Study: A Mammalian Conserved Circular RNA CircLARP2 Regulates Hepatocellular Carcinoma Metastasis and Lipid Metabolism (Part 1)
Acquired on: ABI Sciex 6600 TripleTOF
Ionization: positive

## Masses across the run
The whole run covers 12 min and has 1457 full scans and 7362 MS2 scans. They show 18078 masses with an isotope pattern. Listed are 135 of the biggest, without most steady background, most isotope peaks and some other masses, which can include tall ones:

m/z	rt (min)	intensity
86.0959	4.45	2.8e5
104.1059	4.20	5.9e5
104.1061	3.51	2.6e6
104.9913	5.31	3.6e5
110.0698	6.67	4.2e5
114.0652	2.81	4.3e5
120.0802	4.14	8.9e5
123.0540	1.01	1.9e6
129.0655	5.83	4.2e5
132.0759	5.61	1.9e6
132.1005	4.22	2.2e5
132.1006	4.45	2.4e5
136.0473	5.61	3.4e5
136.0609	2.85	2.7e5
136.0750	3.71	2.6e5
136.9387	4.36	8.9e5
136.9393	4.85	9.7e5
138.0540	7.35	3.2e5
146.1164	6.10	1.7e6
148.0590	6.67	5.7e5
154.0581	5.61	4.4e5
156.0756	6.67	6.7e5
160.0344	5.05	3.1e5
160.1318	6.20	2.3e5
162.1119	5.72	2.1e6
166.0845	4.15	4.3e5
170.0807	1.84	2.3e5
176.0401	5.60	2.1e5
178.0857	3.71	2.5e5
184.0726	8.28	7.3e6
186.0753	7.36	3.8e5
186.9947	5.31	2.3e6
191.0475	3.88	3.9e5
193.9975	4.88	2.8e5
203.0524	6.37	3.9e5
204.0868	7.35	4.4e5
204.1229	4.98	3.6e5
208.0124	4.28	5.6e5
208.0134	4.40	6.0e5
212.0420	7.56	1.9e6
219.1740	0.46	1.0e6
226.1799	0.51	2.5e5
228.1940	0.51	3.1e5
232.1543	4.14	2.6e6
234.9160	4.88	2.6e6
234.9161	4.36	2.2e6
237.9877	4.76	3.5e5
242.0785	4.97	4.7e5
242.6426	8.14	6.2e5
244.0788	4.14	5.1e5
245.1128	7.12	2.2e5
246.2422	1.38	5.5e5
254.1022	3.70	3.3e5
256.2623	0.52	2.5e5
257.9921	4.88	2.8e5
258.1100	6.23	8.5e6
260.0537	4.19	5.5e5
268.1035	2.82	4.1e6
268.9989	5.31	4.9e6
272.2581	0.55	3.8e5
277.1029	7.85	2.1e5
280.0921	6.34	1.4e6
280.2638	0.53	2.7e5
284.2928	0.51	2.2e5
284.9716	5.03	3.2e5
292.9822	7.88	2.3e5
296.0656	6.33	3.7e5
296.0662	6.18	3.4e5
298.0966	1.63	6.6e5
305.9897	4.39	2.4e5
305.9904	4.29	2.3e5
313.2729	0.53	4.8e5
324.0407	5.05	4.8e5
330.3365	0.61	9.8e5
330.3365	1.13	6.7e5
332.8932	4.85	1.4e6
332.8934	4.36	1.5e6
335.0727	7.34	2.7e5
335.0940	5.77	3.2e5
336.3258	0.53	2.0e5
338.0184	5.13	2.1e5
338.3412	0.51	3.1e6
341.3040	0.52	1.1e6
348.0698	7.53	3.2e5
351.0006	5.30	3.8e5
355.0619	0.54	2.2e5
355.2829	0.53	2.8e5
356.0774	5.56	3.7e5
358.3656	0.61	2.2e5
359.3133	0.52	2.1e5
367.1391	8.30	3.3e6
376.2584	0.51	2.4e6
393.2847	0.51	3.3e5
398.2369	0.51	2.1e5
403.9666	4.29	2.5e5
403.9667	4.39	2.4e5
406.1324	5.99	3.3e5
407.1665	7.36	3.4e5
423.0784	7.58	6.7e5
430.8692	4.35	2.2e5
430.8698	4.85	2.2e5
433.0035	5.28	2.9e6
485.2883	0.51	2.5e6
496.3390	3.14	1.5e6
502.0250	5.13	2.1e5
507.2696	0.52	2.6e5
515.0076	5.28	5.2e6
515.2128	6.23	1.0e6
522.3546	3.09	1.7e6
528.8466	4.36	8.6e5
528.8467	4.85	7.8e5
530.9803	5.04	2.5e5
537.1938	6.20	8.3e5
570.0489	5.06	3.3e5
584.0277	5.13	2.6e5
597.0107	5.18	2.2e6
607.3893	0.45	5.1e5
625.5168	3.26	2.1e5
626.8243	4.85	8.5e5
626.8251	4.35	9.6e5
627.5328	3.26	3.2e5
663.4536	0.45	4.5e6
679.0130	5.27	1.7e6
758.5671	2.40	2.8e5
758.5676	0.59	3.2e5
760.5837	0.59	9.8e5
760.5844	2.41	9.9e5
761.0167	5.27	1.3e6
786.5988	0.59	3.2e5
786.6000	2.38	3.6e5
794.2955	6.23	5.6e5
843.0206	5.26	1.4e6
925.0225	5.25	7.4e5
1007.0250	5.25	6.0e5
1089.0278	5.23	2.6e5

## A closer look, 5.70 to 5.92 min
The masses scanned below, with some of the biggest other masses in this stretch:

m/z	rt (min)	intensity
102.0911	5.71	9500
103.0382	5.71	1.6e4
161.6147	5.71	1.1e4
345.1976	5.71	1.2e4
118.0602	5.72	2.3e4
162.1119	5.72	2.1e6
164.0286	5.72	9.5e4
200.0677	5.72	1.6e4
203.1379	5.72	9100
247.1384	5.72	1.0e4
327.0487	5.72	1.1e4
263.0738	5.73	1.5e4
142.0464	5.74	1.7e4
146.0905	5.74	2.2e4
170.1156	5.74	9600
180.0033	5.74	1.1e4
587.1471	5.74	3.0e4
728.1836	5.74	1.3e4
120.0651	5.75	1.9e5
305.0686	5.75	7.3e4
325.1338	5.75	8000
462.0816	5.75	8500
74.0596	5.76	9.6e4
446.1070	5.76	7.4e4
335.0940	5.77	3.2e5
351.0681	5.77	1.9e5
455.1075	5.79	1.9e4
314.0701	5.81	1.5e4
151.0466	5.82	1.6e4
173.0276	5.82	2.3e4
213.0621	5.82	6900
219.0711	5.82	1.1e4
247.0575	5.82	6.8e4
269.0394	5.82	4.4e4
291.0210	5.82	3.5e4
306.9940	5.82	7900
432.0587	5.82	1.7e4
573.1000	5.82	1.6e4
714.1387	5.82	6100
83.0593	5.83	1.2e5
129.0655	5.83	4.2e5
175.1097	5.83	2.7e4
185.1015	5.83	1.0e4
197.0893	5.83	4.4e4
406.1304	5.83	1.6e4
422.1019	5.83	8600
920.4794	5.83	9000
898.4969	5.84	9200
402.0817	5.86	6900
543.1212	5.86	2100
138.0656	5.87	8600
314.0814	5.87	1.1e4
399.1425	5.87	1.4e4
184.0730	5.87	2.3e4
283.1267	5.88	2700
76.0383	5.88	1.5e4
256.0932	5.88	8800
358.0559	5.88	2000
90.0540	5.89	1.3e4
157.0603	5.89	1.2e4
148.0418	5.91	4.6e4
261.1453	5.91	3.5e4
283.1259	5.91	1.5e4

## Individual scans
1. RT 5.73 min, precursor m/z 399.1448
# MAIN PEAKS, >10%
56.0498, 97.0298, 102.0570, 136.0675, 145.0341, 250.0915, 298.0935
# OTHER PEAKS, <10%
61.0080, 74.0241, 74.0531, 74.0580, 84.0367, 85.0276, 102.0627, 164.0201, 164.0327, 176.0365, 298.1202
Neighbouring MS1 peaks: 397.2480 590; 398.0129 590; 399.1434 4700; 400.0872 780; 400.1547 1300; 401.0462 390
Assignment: Ion formula C15H23N6O5S+; adduct and structure open. Confidence 0.98. Likely class: 5'-deoxyribonucleosides. A better scan would help confirm this.
Assigned peaks:
298.0935 C14H12N5O3+
176.0365 C6H10NO3S+
97.0298 C5H5O2+
85.0276 C4H5O2+
74.0241 C2H4NO2+
56.0498 C3H6N+

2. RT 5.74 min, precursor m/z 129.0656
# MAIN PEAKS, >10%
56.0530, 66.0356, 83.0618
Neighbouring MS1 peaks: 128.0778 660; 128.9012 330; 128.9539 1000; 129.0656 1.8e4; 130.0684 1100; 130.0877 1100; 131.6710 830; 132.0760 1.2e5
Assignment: Ion formula C5H9N2O2+; adduct and structure open. Confidence 0.98. Likely class: Carboxylic acids and derivatives. A better scan would help confirm this.
Assigned peaks:
83.0618 C4H7N2+ loss of CH2O2

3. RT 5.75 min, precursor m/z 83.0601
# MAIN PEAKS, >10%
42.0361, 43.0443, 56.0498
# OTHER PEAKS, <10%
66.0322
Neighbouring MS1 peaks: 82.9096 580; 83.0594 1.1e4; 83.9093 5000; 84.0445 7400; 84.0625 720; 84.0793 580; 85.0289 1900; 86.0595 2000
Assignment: Ion formula C4H7N2+; adduct and structure open. A better scan would help confirm this. Some main peaks are unassigned, so the spectrum may be mixed.

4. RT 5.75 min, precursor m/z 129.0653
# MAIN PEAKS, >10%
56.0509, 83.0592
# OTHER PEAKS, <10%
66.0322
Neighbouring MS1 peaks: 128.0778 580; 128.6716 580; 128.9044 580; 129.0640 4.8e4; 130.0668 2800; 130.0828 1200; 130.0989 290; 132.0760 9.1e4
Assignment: [M+H]+ of C5H8N2O2; best candidate, uncertain: 2-Amino-4-cyanobutanoic acid, N#CCCC(N)C(=O)O. Confidence 0.68. Likely class: Carboxylic acids and derivatives.
Assigned peaks:
83.0592 C4H7N2+ loss of CH2O2
66.0322 C4H4N+ loss of CH5NO2
56.0509 C3H6N+ loss of C2H3NO2
Candidates for C5H8N2O2 [M+H]+, with the chance of each:
2-Amino-4-cyanobutanoic acid, N#CCCC(N)C(=O)O 68%
1,2,3,4-tetrahydropyridazine-3-carboxylic acid, O=C(O)C1CC=CNN1 7%
1,2,3,6-tetrahydropyrazine-2-carboxylic acid, O=C(O)C1CN=CCN1 7%
not listed 18%

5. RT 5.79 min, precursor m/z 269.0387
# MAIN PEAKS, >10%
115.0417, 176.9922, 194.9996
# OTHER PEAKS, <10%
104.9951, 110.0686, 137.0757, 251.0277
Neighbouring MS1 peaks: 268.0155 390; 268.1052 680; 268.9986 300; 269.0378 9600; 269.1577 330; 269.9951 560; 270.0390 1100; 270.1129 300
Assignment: [M+Na]+ of C6H15O8P; best candidate, uncertain: glycero-3-phospho-(1'-glycerol), O=P(O)(OCC(O)CO)OCC(O)CO. Confidence 0.55.
Assigned peaks:
251.0277 C6H13NaO7P+ loss of H2O
176.9922 C3H7NaO5P+ loss of C3H8O3
Candidates for C6H15O8P [M+Na]+, with the chance of each:
glycero-3-phospho-(1'-glycerol), O=P(O)(OCC(O)CO)OCC(O)CO 55%
bis(1,3-dihydroxypropan-2-yl) hydrogen phosphate, O=P(O)(OC(CO)CO)OC(CO)CO 7%
O=P(O)(OCC(O)CO)OC(CO)CO 4%
not listed 34%

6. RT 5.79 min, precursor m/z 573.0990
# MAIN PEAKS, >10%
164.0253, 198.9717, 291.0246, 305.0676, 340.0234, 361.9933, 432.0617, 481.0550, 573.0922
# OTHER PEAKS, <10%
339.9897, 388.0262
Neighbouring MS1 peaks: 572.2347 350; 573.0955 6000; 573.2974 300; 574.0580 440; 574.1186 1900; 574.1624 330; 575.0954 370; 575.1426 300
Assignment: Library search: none. Formula candidates: C23H26O15P+ 0.12.

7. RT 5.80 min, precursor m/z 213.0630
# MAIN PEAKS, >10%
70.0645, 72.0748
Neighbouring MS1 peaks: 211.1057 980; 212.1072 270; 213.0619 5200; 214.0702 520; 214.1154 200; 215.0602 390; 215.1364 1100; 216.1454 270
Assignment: Ion formula probably C7H14KN2O3+. This ion alone may not settle the call. Confidence 0.75.
Assigned peaks:
70.0645 C4H8N+ loss of C3H6KNO3

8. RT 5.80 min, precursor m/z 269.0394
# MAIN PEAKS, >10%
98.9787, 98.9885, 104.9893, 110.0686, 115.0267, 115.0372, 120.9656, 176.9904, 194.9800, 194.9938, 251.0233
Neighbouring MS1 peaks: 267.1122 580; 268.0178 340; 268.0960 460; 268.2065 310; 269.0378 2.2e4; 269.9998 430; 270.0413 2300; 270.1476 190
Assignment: Ion formula C6H15NaO8P+; adduct and structure open. This ion alone may not settle the call. Some main peaks are unassigned, so the spectrum may be mixed.

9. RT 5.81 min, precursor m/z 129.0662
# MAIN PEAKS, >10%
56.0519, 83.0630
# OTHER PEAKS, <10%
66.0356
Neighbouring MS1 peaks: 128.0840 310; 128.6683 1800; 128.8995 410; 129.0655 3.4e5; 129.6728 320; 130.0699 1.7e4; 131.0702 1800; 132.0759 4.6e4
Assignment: Ion formula C5H9N2O2+; adduct and structure open. A better scan would help confirm this.

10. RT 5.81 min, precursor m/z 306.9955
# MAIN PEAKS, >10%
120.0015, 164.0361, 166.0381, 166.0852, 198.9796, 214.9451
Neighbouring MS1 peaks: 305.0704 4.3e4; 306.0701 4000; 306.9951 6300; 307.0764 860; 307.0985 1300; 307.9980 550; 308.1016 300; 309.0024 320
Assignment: Ion formula C6H14KNaO8P+; adduct and structure open. This ion alone may not settle the call.

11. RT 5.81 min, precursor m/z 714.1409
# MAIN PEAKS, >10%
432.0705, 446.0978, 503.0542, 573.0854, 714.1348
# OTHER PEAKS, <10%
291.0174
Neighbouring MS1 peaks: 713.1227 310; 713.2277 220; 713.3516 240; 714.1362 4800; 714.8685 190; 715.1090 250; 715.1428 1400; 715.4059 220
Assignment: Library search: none. Formula candidates: C29H33NO18P+ 0.34; C31H28N3O17+ 0.10.

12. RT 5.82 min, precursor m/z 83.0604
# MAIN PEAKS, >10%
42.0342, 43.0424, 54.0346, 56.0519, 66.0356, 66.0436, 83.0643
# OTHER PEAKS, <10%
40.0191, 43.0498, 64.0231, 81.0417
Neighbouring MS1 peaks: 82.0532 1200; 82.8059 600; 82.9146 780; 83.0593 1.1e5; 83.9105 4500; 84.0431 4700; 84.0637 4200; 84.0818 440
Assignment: Comes out with scan 4, whose fragments include this mass, so it may be a piece formed before the scan. Without that clue: Ion formula C4H7N2+; adduct and structure open. May be an in-source fragment.

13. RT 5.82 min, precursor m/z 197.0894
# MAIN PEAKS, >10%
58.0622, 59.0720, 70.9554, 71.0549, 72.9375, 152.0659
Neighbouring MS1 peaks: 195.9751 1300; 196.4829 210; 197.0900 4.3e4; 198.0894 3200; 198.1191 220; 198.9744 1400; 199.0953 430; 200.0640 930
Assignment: Appears at about the same time as scan 7, and the two masses fit one molecule, C7H14N2O3, as [M+K]+ there and [M+Na]+ here. The ion is then C7H14N2NaO3+.

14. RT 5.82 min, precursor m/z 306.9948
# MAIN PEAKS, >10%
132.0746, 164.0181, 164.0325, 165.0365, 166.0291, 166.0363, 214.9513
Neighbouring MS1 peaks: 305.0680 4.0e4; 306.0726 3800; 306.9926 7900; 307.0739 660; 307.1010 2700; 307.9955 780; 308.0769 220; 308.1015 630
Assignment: Ion formula C6H14KNaO8P+; adduct and structure open. This ion alone may not settle the call.

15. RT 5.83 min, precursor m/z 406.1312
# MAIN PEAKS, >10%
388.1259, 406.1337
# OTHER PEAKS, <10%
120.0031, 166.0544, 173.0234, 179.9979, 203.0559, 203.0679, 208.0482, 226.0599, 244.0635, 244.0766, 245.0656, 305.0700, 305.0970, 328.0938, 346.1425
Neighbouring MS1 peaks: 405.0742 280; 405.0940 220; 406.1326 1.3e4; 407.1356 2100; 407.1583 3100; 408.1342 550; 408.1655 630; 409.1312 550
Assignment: Ion formula C14H25NNaO11+; adduct and structure open. A better scan would help confirm this. Confidence 0.92.
Assigned peaks:
406.1337 C14H25NNaO11+ precursor
245.0656 C10H13O7+
244.0766 C8H15NNaO6+ loss of C6H10O5
203.0559 C8H11O6+

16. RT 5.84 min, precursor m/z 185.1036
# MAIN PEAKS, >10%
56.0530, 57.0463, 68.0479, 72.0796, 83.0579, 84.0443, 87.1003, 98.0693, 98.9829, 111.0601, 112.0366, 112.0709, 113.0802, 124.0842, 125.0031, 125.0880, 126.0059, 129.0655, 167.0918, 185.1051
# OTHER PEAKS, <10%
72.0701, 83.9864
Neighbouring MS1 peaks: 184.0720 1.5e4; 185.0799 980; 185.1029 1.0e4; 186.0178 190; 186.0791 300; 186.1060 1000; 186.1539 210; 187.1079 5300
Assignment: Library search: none. No formula scored well. Small ions: 72.0796 C4H10N+, 57.0463 C2H5N2+.

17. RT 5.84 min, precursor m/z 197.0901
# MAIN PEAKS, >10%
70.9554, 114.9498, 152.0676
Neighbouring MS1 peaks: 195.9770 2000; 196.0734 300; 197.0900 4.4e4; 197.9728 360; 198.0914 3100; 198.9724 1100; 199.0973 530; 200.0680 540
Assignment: Appears at about the same time as scan 7, and the two masses fit one molecule, C7H14N2O3, as [M+K]+ there and [M+Na]+ here. So this ion is probably C7H14N2NaO3+.
Assigned peaks:
152.0676 C6H11NNaO2+ loss of CH3NO

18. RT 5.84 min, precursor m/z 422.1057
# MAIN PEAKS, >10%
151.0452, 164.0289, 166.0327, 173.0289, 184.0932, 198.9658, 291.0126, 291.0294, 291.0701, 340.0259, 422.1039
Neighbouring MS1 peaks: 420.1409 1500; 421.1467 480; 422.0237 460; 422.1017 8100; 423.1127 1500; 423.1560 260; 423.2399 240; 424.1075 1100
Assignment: Ion formula probably C14H25KNO11+. This ion alone may not settle the call.

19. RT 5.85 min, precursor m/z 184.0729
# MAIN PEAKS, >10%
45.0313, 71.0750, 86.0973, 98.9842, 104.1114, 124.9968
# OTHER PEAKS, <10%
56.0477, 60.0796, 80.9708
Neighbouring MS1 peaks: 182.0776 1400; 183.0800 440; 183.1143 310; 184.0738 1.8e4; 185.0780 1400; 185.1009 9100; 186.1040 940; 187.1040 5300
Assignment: Ion formula C5H15NO4P+; adduct and structure open. A better scan would help confirm this. Confidence 0.98.
Assigned peaks:
98.9842 H4O4P+ loss of C5H11N
86.0973 C5H12N+ loss of H3PO4
60.0796 C3H10N+ loss of C2H5O4P

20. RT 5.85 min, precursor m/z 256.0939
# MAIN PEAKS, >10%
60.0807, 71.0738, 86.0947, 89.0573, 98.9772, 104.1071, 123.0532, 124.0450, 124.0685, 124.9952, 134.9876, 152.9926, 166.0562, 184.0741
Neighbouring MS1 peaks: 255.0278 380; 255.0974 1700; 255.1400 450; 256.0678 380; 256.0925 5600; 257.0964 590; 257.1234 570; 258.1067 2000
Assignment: Ion formula probably C8H19NO6P+.

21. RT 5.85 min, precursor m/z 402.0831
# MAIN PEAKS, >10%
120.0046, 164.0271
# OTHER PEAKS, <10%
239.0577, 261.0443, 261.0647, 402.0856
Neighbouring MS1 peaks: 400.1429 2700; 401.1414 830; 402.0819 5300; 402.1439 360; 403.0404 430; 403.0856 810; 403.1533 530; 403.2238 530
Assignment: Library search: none. Formula candidates: C19H16NO9+ 0.23; C16H20NO9S+ 0.15.

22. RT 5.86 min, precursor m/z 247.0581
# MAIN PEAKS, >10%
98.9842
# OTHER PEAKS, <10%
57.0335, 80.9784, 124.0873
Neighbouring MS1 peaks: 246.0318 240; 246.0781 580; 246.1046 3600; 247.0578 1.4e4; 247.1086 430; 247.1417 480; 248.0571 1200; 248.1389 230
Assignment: Elutes with scan 5, and together they fit one molecule, C6H15O8P, as [M+Na]+ there and [M+H]+ here. [M+H]+ of C6H15O8P; best candidate, uncertain: glycero-3-phospho-(1'-glycerol), O=P(O)(OCC(O)CO)OCC(O)CO. Confidence 0.66.
Assigned peaks:
98.9842 H4O4P+ loss of C6H12O4
57.0335 C3H5O+
Candidates for C6H15O8P [M+H]+, with the chance of each:
glycero-3-phospho-(1'-glycerol), O=P(O)(OCC(O)CO)OCC(O)CO 66%
O=P(O)(OCC(O)CO)OC(CO)CO 4%
not listed 30%

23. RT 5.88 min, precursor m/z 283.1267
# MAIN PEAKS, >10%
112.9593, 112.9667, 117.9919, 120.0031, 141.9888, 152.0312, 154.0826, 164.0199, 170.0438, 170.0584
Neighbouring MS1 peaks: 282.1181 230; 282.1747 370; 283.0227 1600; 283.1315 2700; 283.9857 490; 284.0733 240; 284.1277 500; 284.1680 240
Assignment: [M+Na]+ of C11H20N2O5; probably gamma-Glutamylleucine, CC(C)CC(NC(=O)CCC(N)C(=O)O)C(=O)O or a near isomer. Confidence 0.83. Likely class: Carboxylic acids and derivatives. This ion alone may not settle the call.
Assigned peaks:
154.0826 C6H13NNaO2+ loss of C5H7NO3
152.0312 C5H7NNaO3+ loss of C6H13NO2

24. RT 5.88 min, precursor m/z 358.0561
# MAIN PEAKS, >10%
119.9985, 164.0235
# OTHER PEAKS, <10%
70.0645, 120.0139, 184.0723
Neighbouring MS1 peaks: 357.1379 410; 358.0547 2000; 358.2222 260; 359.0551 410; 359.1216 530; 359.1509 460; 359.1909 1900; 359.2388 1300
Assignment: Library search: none. No formula scored well. Small ions: 70.0645 C4H8N+.

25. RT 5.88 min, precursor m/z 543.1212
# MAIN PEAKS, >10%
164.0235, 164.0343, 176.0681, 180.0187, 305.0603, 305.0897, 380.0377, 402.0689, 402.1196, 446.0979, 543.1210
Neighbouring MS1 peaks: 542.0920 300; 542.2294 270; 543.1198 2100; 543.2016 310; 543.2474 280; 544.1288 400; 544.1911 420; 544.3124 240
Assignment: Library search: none. Formula candidates: C18H28N2O15P+ 0.11.

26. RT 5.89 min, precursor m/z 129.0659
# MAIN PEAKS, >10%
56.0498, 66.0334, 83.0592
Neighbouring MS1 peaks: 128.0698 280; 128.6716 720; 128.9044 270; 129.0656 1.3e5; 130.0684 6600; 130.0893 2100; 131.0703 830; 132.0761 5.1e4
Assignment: Ion formula C5H9N2O2+; adduct and structure open. Confidence 1.00. Likely class: Carboxylic acids and derivatives.
Assigned peaks:
83.0592 C4H7N2+ loss of CH2O2
66.0334 C4H4N+ loss of CH5NO2
56.0498 C3H6N+ loss of C2H3NO2

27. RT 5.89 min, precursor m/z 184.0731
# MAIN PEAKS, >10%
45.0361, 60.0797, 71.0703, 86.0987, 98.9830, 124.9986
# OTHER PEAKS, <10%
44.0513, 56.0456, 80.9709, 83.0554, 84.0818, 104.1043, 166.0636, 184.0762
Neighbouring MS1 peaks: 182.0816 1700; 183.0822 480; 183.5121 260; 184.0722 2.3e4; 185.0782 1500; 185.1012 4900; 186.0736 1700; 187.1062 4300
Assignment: Ion formula C5H15NO4P+; adduct and structure open. A better scan would help confirm this. Confidence 0.98.
Assigned peaks:
166.0636 C5H13NO3P+ loss of H2O
124.9986 C2H6O4P+ loss of C3H9N
98.9830 H4O4P+ loss of C5H11N
84.0818 C5H10N+
60.0797 C3H10N+ loss of C2H5O4P

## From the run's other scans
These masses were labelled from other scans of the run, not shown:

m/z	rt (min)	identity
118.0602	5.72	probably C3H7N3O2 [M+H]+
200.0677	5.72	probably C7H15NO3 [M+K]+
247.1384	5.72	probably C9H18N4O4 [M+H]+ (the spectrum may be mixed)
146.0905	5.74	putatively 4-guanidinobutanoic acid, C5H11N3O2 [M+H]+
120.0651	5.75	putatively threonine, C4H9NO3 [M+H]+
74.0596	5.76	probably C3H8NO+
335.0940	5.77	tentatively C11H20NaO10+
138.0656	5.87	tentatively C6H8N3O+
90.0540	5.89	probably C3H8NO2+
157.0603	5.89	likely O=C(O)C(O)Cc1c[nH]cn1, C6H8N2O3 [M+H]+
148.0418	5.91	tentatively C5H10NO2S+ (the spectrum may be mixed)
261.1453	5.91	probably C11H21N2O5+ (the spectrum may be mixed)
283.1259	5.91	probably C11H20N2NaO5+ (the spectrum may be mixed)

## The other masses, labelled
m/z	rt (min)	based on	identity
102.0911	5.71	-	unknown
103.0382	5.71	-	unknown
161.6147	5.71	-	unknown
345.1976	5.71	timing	probably [2M+Na]+ of the molecule that gives 200.0677 (C7H15NO3)
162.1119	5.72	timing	probably [M+H]+ of the molecule that gives 200.0677 (C7H15NO3)
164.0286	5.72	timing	probably [M+2Na-H]+ of the molecule that gives 120.0651 (putatively threonine)
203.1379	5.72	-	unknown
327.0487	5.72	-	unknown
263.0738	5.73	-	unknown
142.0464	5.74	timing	probably [M+Na]+ of the molecule that gives 120.0651 (putatively threonine)
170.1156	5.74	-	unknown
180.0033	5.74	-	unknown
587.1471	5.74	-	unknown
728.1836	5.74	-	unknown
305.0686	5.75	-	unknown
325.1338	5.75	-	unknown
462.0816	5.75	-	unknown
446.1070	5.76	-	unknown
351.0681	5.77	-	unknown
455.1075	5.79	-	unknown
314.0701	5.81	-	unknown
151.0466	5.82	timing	probably [M+Na]+ of the molecule that gives 129.0655 (tentatively 2-Amino-4-cyanobutanoic acid)
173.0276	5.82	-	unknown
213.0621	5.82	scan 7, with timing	probably [M+K]+ of the molecule that gives 197.0893 (C7H14N2O3)
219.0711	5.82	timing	probably [M+2Na-H]+ of the molecule that gives 197.0893 (C7H14N2O3)
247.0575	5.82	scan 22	tentatively glycero-3-phospho-(1'-glycerol), C6H15O8P [M+H]+
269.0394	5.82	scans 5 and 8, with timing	probably [M+Na]+ of the molecule that gives 247.0575 (tentatively glycero-3-phospho-(1'-glycerol))
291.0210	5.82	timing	probably [M+2Na-H]+ of the molecule that gives 247.0575 (tentatively glycero-3-phospho-(1'-glycerol))
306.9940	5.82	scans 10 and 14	probably C6H14KNaO8P+
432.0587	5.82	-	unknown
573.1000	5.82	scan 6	unknown
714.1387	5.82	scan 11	unknown
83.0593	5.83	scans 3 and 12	probably C4H7N2+ (the spectrum may be mixed)
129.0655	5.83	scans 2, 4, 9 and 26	tentatively 2-Amino-4-cyanobutanoic acid, C5H8N2O2 [M+H]+
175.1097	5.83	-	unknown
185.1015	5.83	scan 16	unknown
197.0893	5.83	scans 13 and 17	probably C7H14N2O3 [M+Na]+
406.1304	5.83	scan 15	probably C14H25NNaO11+
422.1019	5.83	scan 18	tentatively C14H25KNO11+
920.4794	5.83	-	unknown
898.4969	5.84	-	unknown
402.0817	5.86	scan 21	unknown
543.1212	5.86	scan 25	unknown
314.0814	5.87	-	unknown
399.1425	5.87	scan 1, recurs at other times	probably C15H23N6O5S+ (perhaps background, or a peak's tail)
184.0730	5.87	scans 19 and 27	probably C5H15NO4P+
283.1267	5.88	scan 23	likely gamma-Glutamylleucine or an isomer, C11H20N2O5 [M+Na]+
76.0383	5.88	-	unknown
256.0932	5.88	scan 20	tentatively C8H19NO6P+
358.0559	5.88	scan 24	unknown

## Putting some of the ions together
- At 5.72 min, 3 masses probably come from one molecule, C7H15NO3: 200.0677 [M+K]+, 162.1119 [M+H]+ and 345.1976 [2M+Na]+.
- At 5.75 min, 3 masses probably come from one molecule, putatively threonine (C4H9NO3): 120.0651 [M+H]+, 142.0464 [M+Na]+ and 164.0286 [M+2Na-H]+.
- At 5.82 min, 3 masses probably come from one molecule, tentatively glycero-3-phospho-(1'-glycerol) (C6H15O8P): 247.0575 [M+H]+, 269.0394 [M+Na]+ and 291.0210 [M+2Na-H]+.
- At 5.83 min, 2 masses probably come from one molecule, tentatively 2-Amino-4-cyanobutanoic acid (C5H8N2O2): 129.0655 [M+H]+ and 151.0466 [M+Na]+.
- At 5.83 min, 3 masses probably come from one molecule, C7H14N2O3: 197.0893 [M+Na]+, 213.0621 [M+K]+ and 219.0711 [M+2Na-H]+.